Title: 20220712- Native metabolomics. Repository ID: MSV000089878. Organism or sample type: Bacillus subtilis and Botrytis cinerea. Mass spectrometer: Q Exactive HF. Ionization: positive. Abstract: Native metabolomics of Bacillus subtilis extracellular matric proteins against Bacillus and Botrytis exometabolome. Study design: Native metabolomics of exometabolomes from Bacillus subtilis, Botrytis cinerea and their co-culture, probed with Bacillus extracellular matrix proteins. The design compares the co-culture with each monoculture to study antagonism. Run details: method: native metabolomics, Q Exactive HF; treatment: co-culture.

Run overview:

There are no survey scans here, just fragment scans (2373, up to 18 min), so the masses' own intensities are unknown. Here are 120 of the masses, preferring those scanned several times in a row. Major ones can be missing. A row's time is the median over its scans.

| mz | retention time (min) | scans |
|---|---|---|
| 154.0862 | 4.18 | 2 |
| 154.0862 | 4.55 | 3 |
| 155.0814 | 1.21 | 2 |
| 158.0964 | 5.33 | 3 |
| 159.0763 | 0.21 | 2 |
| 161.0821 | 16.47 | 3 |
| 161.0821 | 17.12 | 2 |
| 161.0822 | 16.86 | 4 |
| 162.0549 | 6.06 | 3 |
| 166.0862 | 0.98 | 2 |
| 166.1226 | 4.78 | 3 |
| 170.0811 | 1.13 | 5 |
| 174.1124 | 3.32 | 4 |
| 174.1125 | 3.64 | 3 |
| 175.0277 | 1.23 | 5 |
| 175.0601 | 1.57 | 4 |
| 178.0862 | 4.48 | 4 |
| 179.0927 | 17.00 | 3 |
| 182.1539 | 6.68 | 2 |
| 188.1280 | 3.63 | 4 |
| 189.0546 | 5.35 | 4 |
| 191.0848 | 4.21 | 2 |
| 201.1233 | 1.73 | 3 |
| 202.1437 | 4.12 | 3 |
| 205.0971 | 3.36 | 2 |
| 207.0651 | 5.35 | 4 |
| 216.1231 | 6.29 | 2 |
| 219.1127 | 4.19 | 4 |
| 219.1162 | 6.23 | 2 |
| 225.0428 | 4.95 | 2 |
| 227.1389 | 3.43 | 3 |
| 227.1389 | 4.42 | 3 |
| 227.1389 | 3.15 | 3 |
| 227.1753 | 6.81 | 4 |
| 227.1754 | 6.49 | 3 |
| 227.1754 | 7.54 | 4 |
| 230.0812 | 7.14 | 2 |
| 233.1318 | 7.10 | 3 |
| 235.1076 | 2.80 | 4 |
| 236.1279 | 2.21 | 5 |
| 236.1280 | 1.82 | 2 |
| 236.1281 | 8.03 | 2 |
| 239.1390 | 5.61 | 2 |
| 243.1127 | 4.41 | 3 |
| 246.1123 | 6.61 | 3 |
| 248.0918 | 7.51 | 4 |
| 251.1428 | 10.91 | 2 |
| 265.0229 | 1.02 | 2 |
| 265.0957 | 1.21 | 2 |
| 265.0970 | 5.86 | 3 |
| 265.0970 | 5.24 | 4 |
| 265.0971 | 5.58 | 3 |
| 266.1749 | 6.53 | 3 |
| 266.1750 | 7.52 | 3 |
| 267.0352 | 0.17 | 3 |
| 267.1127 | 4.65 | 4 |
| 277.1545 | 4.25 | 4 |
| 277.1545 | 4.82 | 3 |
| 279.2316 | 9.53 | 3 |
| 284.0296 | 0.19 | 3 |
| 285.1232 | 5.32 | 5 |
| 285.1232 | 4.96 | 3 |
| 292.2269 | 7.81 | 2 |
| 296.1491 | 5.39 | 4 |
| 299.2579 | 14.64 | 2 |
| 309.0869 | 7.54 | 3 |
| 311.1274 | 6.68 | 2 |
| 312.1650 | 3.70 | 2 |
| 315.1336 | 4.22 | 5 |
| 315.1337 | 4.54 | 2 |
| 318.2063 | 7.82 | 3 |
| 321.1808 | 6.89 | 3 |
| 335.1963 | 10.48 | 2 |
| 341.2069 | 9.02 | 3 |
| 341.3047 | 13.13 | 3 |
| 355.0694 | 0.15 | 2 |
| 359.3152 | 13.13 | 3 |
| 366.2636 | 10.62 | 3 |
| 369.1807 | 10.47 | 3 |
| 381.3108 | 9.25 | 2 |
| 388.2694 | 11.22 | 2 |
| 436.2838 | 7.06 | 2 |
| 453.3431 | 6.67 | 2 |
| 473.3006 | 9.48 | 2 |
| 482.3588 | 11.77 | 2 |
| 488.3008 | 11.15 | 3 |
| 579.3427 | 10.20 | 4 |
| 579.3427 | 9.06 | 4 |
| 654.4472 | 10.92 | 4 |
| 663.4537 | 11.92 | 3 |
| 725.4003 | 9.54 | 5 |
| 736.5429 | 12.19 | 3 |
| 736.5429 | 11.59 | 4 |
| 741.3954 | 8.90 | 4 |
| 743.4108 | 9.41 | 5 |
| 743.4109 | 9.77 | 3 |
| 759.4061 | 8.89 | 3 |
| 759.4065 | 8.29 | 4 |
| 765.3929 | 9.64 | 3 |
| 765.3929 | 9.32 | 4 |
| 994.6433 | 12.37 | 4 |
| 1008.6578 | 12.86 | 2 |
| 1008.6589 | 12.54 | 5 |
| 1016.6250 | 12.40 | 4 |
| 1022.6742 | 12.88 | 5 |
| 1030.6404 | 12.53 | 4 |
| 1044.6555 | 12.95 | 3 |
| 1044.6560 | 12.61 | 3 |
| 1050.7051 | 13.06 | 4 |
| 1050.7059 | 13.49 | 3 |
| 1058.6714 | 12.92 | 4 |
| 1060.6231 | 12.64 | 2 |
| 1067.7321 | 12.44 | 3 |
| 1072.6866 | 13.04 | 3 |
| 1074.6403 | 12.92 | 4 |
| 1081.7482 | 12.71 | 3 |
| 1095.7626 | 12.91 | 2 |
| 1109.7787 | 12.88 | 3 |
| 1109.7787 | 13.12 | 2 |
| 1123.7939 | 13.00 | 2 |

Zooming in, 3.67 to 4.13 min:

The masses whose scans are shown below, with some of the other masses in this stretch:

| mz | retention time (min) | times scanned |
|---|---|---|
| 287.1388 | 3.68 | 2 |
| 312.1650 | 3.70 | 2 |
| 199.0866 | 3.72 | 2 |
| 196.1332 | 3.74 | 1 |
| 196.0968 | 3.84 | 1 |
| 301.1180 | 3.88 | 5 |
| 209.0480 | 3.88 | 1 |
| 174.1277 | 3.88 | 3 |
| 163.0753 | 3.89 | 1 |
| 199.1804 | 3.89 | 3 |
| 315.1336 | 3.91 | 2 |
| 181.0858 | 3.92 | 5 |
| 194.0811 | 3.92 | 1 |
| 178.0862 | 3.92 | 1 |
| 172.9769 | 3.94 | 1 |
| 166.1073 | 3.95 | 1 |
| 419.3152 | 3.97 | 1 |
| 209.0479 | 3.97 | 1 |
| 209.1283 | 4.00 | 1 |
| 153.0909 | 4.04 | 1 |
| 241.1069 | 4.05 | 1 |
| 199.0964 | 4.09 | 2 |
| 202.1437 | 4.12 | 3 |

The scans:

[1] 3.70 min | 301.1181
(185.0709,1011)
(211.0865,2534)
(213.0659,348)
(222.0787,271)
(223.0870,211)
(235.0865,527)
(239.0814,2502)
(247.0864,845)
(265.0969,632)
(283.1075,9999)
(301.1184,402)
[M+H]+ of C16H16N2O4; best candidate, uncertain: 3,4,5-trihydroxy-1-(9H-pyrido[3,4-b]indol-1-yl)pentan-1-one, O=C(CC(O)C(O)CO)c1nccc2c1[nH]c1ccccc12. Class: Harmala alkaloids.
Candidates for C16H16N2O4 [M+H]+, with the chance of each: 3,4,5-trihydroxy-1-(9H-pyrido[3,4-b]indol-1-yl)pentan-1-one, O=C(CC(O)C(O)CO)c1nccc2c1[nH]c1ccccc12, p=0.64; 3,4,5-trihydroxy-2-(9H-pyrido[3,4-b]indol-1-yl)pentanal, O=CC(c1nccc2c1[nH]c1ccccc12)C(O)C(O)CO, p=0.03; something else, p=0.33
Peak formulas, by exact mass: 185.0709 C11H9N2O+; 211.0865 C13H11N2O+ loss of C3H6O3; 235.0865 C15H11N2O+; 239.0814 C14H11N2O2+ loss of C2H6O2; 247.0864 C16H11N2O+ loss of 3 H2O; 265.0969 C16H13N2O2+ loss of 2 H2O; 283.1075 C16H15N2O3+ loss of H2O; 301.1184 C16H17N2O4+ precursor

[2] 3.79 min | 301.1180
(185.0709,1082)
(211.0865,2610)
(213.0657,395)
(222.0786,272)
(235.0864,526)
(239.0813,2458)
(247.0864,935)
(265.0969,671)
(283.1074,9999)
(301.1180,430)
[M+H]+ of C16H16N2O4; best candidate, uncertain: 3,4,5-trihydroxy-1-(9H-pyrido[3,4-b]indol-1-yl)pentan-1-one, O=C(CC(O)C(O)CO)c1nccc2c1[nH]c1ccccc12.
Candidates for C16H16N2O4 [M+H]+, with the chance of each: 3,4,5-trihydroxy-1-(9H-pyrido[3,4-b]indol-1-yl)pentan-1-one, O=C(CC(O)C(O)CO)c1nccc2c1[nH]c1ccccc12, p=0.64; 3,4,5-trihydroxy-2-(9H-pyrido[3,4-b]indol-1-yl)pentanal, O=CC(c1nccc2c1[nH]c1ccccc12)C(O)C(O)CO, p=0.03; something else, p=0.33
Peak formulas, by exact mass: 185.0709 C11H9N2O+; 211.0865 C13H11N2O+ loss of C3H6O3; 235.0864 C15H11N2O+; 239.0813 C14H11N2O2+ loss of C2H6O2; 247.0864 C16H11N2O+ loss of 3 H2O; 265.0969 C16H13N2O2+ loss of 2 H2O; 283.1074 C16H15N2O3+ loss of H2O; 301.1180 C16H17N2O4+ precursor

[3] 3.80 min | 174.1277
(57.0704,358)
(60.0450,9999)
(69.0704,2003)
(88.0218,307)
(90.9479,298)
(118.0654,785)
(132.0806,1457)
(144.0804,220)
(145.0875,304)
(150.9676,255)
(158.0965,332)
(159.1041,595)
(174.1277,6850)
Composition C12H16N+; not identified further.

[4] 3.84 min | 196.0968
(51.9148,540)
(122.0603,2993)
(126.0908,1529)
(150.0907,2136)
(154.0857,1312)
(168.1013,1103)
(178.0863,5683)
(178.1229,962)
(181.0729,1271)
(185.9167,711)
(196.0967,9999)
Composition C10H14NO3+; not identified further.
Candidates for C10H13NO3 [M+H]+, with the chance of each: fenacetinol, CCOc1ccc(NC(=O)CO)cc1, p=0.06; 8a-hydroxy-4,7-dimethyl-2,3-dihydro-1,4-benzoxazin-6-one, CC1=CC2(O)OCCN(C)C2=CC1=O, p=0.06; something else, p=0.88
Peak formulas, by exact mass: 122.0603 C7H8NO+ loss of C3H6O2; 126.0908 C7H12NO+ loss of C3H2O2; 150.0907 C9H12NO+ loss of CH2O2; 154.0857 C8H12NO2+ loss of C2H2O; 168.1013 C9H14NO2+ loss of CO; 178.0863 C10H12NO2+ loss of H2O; 181.0729 C9H11NO3+•; 196.0967 C10H14NO3+ precursor

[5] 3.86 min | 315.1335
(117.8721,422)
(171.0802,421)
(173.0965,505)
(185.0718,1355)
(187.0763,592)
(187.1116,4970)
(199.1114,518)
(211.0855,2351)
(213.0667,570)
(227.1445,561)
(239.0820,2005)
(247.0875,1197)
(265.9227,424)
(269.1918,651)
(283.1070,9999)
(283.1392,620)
C17H19N2O4+; most likely C17H18N2O4 as [M+H]+. No structure assigned.

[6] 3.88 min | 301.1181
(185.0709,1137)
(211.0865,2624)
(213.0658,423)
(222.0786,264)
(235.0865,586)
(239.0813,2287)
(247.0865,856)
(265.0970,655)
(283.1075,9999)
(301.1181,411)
[M+H]+ of C16H16N2O4; best candidate, uncertain: 3,4,5-trihydroxy-1-(9H-pyrido[3,4-b]indol-1-yl)pentan-1-one, O=C(CC(O)C(O)CO)c1nccc2c1[nH]c1ccccc12. Class: Harmala alkaloids.
Candidates for C16H16N2O4 [M+H]+, with the chance of each: 3,4,5-trihydroxy-1-(9H-pyrido[3,4-b]indol-1-yl)pentan-1-one, O=C(CC(O)C(O)CO)c1nccc2c1[nH]c1ccccc12, p=0.64; 3,4,5-trihydroxy-2-(9H-pyrido[3,4-b]indol-1-yl)pentanal, O=CC(c1nccc2c1[nH]c1ccccc12)C(O)C(O)CO, p=0.03; something else, p=0.33
Peak formulas, by exact mass: 185.0709 C11H9N2O+; 211.0865 C13H11N2O+ loss of C3H6O3; 213.0658 C12H9N2O2+ loss of C4H8O2; 235.0865 C15H11N2O+; 239.0813 C14H11N2O2+ loss of C2H6O2; 247.0865 C16H11N2O+ loss of 3 H2O; 265.0970 C16H13N2O2+ loss of 2 H2O; 283.1075 C16H15N2O3+ loss of H2O; 301.1181 C16H17N2O4+ precursor

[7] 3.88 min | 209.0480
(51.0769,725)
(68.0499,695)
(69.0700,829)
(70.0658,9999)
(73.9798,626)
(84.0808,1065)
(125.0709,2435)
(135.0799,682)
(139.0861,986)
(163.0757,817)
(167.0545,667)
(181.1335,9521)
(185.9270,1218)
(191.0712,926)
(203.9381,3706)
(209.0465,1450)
By mass alone: 70.0658 C4H8N+, 69.0700 C5H9+, 68.0499 C4H6N+. Commonly read as 70.0658 (proline immonium), though other structures fit. No confident formula. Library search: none.

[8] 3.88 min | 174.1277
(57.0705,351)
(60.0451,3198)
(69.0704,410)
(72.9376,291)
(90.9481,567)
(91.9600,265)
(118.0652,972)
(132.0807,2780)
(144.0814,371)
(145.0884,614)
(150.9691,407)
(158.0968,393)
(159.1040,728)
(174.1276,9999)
Composition C12H16N+; not identified further.
Peak formulas, by exact mass: 57.0705 C4H9+; 69.0704 C5H9+; 118.0652 C8H8N+ loss of C4H8; 132.0807 C9H10N+ loss of C3H6; 144.0814 C10H10N+ loss of C2H6; 145.0884 C10H11N+•; 158.0968 C11H12N+ loss of CH4; 159.1040 C11H13N+•; 174.1276 C12H16N+ precursor

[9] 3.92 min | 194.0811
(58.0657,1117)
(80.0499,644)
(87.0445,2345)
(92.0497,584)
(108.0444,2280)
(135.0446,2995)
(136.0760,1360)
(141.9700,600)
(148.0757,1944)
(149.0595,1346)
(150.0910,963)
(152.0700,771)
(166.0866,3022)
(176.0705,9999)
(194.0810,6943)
Composition C10H12NO3+; not identified further.
Candidates, with the chance of each: 4-[2-formyl-5-(hydroxymethyl)pyrrol-1-yl]butanoic acid, O=Cc1ccc(CO)n1CCCC(=O)O as [M+H-H2O]+, p=0.19; CCC1C(=O)OCc2ccc(C=O)n21 as [M+H]+, p=0.04; something else, p=0.77
Peak formulas, by exact mass: 58.0657 C3H8N+; 80.0499 C5H6N+; 87.0445 C4H7O2+; 92.0497 C6H6N+; 108.0444 C6H6NO+ loss of C4H6O2; 135.0446 C8H7O2+ loss of C2H5NO; 136.0760 C8H10NO+ loss of C2H2O2; 148.0757 C9H10NO+ loss of CH2O2; 149.0595 C9H9O2+ loss of CH3NO; 150.0910 C9H12NO+ loss of CO2; 152.0700 C8H10NO2+ loss of C2H2O; 166.0866 C9H12NO2+ loss of CO; 176.0705 C10H10NO2+ loss of H2O; 194.0810 C10H12NO3+ precursor

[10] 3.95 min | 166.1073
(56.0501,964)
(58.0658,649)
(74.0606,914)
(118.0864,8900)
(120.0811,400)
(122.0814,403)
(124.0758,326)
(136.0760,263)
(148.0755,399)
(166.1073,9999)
[M+H]+ of C6H15NO4; best candidate, uncertain: 2-hydroxy-N,N-bis(2-hydroxyethyl)ethanamine oxide, [O-][N+](CCO)(CCO)CCO. Class: Organonitrogen compounds.
Candidates for C6H15NO4 [M+H]+, with the chance of each: 2-hydroxy-N,N-bis(2-hydroxyethyl)ethanamine oxide, [O-][N+](CCO)(CCO)CCO, p=0.63; something else, p=0.37
Peak formulas, by exact mass: 56.0501 C3H6N+; 58.0658 C3H8N+; 74.0606 C3H8NO+ loss of C3H8O3; 118.0864 C5H12NO2+ loss of CH4O2; 122.0814 C4H12NO3+ loss of C2H4O; 166.1073 C6H16NO4+ precursor

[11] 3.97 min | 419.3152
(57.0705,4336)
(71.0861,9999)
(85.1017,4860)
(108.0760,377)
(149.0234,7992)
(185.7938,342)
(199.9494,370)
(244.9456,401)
Candidate ion formulas, none certain: C26H43O4+ 0.83. The first would be C26H42O4 as [M+H]+. Assuming C26H43O4+: fragment formulas: 149.0234 C8H5O3+, 85.1017 C6H13+, 71.0861 C5H11+, 57.0705 C4H9+. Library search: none.

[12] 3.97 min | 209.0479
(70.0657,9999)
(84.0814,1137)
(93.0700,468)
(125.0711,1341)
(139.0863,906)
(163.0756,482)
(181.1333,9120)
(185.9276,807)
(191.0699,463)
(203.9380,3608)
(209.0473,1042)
By mass alone: 70.0657 C4H8N+. Commonly read as 70.0657 (proline immonium), though other structures fit. No confident formula. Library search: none.

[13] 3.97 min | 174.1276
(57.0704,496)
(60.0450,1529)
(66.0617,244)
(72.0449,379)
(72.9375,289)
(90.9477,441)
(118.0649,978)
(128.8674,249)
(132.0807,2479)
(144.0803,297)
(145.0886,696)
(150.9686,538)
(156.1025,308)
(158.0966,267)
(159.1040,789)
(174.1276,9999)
Likely 2,2,4-Trimethyl-1,2-dihydroquinoline, CC1=CC(C)(C)Nc2ccccc21 or a close isomer (C12H15N, [M+H]+). Class: Quinolines and derivatives.
Candidates for C12H15N [M+H]+, with the chance of each: 2,2,4-Trimethyl-1,2-dihydroquinoline, CC1=CC(C)(C)Nc2ccccc21, p=0.40; something else, p=0.60
Peak formulas, by exact mass: 57.0704 C4H9+; 118.0649 C8H8N+ loss of C4H8; 132.0807 C9H10N+ loss of C3H6; 144.0803 C10H10N+ loss of C2H6; 145.0886 C10H11N+•; 158.0966 C11H12N+ loss of CH4; 159.1040 C11H13N+•; 174.1276 C12H16N+ precursor

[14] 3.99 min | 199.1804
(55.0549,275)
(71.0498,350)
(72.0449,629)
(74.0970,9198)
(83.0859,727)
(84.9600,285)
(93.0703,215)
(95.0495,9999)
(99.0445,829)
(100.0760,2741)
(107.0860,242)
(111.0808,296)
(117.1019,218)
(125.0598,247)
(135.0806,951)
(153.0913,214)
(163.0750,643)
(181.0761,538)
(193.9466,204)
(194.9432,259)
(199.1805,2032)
Best ion formula, uncertain: C11H23N2O+.
Candidates for C11H22N2O [M+H]+, with the chance of each: 3-cyclohexyl-1,1-diethylurea, CCN(CC)C(=O)NC1CCCCC1, p=0.24; something else, p=0.76
Peak formulas, by exact mass: 72.0449 C3H6NO+; 74.0970 C4H12N+; 83.0859 C6H11+; 95.0495 C6H7O+; 100.0760 C5H10NO+ loss of C6H13N; 199.1805 C11H23N2O+ precursor

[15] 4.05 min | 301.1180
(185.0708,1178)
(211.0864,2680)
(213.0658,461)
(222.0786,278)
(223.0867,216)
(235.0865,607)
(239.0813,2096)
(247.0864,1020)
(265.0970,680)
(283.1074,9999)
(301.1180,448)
[M+H]+ of C16H16N2O4; best candidate, uncertain: 3,4,5-trihydroxy-1-(9H-pyrido[3,4-b]indol-1-yl)pentan-1-one, O=C(CC(O)C(O)CO)c1nccc2c1[nH]c1ccccc12. Class: Harmala alkaloids.
Candidates for C16H16N2O4 [M+H]+, with the chance of each: 3,4,5-trihydroxy-1-(9H-pyrido[3,4-b]indol-1-yl)pentan-1-one, O=C(CC(O)C(O)CO)c1nccc2c1[nH]c1ccccc12, p=0.64; 3,4,5-trihydroxy-2-(9H-pyrido[3,4-b]indol-1-yl)pentanal, O=CC(c1nccc2c1[nH]c1ccccc12)C(O)C(O)CO, p=0.03; something else, p=0.33
Peak formulas, by exact mass: 185.0708 C11H9N2O+; 211.0864 C13H11N2O+ loss of C3H6O3; 213.0658 C12H9N2O2+ loss of C4H8O2; 235.0865 C15H11N2O+; 239.0813 C14H11N2O2+ loss of C2H6O2; 247.0864 C16H11N2O+ loss of 3 H2O; 265.0970 C16H13N2O2+ loss of 2 H2O; 283.1074 C16H15N2O3+ loss of H2O; 301.1180 C16H17N2O4+ precursor

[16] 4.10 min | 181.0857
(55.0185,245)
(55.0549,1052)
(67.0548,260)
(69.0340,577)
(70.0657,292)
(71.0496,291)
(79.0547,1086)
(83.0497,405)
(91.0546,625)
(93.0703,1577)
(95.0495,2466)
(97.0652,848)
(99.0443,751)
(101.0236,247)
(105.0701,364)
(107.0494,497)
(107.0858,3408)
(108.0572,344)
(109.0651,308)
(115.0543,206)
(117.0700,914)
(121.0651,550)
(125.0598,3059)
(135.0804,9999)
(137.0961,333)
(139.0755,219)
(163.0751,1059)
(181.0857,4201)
Composition C10H13O3+; not identified further.
Peak formulas, by exact mass: 55.0549 C4H7+; 69.0340 C4H5O+; 79.0547 C6H7+; 83.0497 C5H7O+ loss of C5H6O2; 91.0546 C7H7+ loss of C3H6O3; 93.0703 C7H9+ loss of C3H4O3; 95.0495 C6H7O+ loss of C4H6O2; 97.0652 C6H9O+ loss of C4H4O2; 99.0443 C5H7O2+ loss of C5H6O; 107.0494 C7H7O+ loss of C3H6O2; 107.0858 C8H11+ loss of C2H2O3; 117.0700 C9H9+ loss of CH2O2 + H2O; 121.0651 C8H9O+ loss of C2H4O2; 125.0598 C7H9O2+ loss of C3H4O; 135.0804 C9H11O+ loss of CH2O2; 163.0751 C10H11O2+ loss of H2O; 181.0857 C10H13O3+ precursor

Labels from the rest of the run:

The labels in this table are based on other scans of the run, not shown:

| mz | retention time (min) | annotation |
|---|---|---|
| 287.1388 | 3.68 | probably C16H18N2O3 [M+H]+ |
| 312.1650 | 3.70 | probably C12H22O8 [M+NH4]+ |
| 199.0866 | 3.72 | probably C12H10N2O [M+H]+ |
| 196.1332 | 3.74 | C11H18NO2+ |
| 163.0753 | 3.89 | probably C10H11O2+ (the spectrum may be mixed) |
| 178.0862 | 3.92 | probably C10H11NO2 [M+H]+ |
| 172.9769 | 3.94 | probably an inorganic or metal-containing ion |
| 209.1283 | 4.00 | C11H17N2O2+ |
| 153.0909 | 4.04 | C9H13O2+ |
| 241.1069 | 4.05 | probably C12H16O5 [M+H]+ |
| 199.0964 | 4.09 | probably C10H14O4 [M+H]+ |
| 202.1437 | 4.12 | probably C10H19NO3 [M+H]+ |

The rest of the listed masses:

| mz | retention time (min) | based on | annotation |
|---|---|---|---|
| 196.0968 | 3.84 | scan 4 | C10H14NO3+ |
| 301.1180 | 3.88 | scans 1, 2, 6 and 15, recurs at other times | tentatively 3,4,5-trihydroxy-1-(9H-pyrido[3,4-b]indol-1-yl)pentan-1-one, C16H16N2O4 [M+H]+ (perhaps background, or a peak's tail) |
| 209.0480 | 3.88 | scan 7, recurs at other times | unknown (perhaps background, or a peak's tail) |
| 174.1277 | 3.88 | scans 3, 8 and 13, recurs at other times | likely 2,2,4-Trimethyl-1,2-dihydroquinoline or an isomer, C12H15N [M+H]+, usually a lab contaminant (perhaps background, or a peak's tail) |
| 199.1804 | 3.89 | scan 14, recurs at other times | tentatively C11H23N2O+ (perhaps background, or a peak's tail) |
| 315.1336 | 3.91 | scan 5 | probably C17H18N2O4 [M+H]+ |
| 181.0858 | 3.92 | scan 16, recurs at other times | C10H13O3+ (perhaps background, or a peak's tail) |
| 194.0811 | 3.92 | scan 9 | C10H12NO3+ |
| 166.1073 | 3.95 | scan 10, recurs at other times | tentatively 2-hydroxy-N,N-bis(2-hydroxyethyl)ethanamine oxide, C6H15NO4 [M+H]+, usually a lab contaminant (perhaps background, or a peak's tail) |
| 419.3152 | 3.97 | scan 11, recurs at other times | unknown (perhaps background, or a peak's tail) |
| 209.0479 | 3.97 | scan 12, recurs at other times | unknown (perhaps background, or a peak's tail) |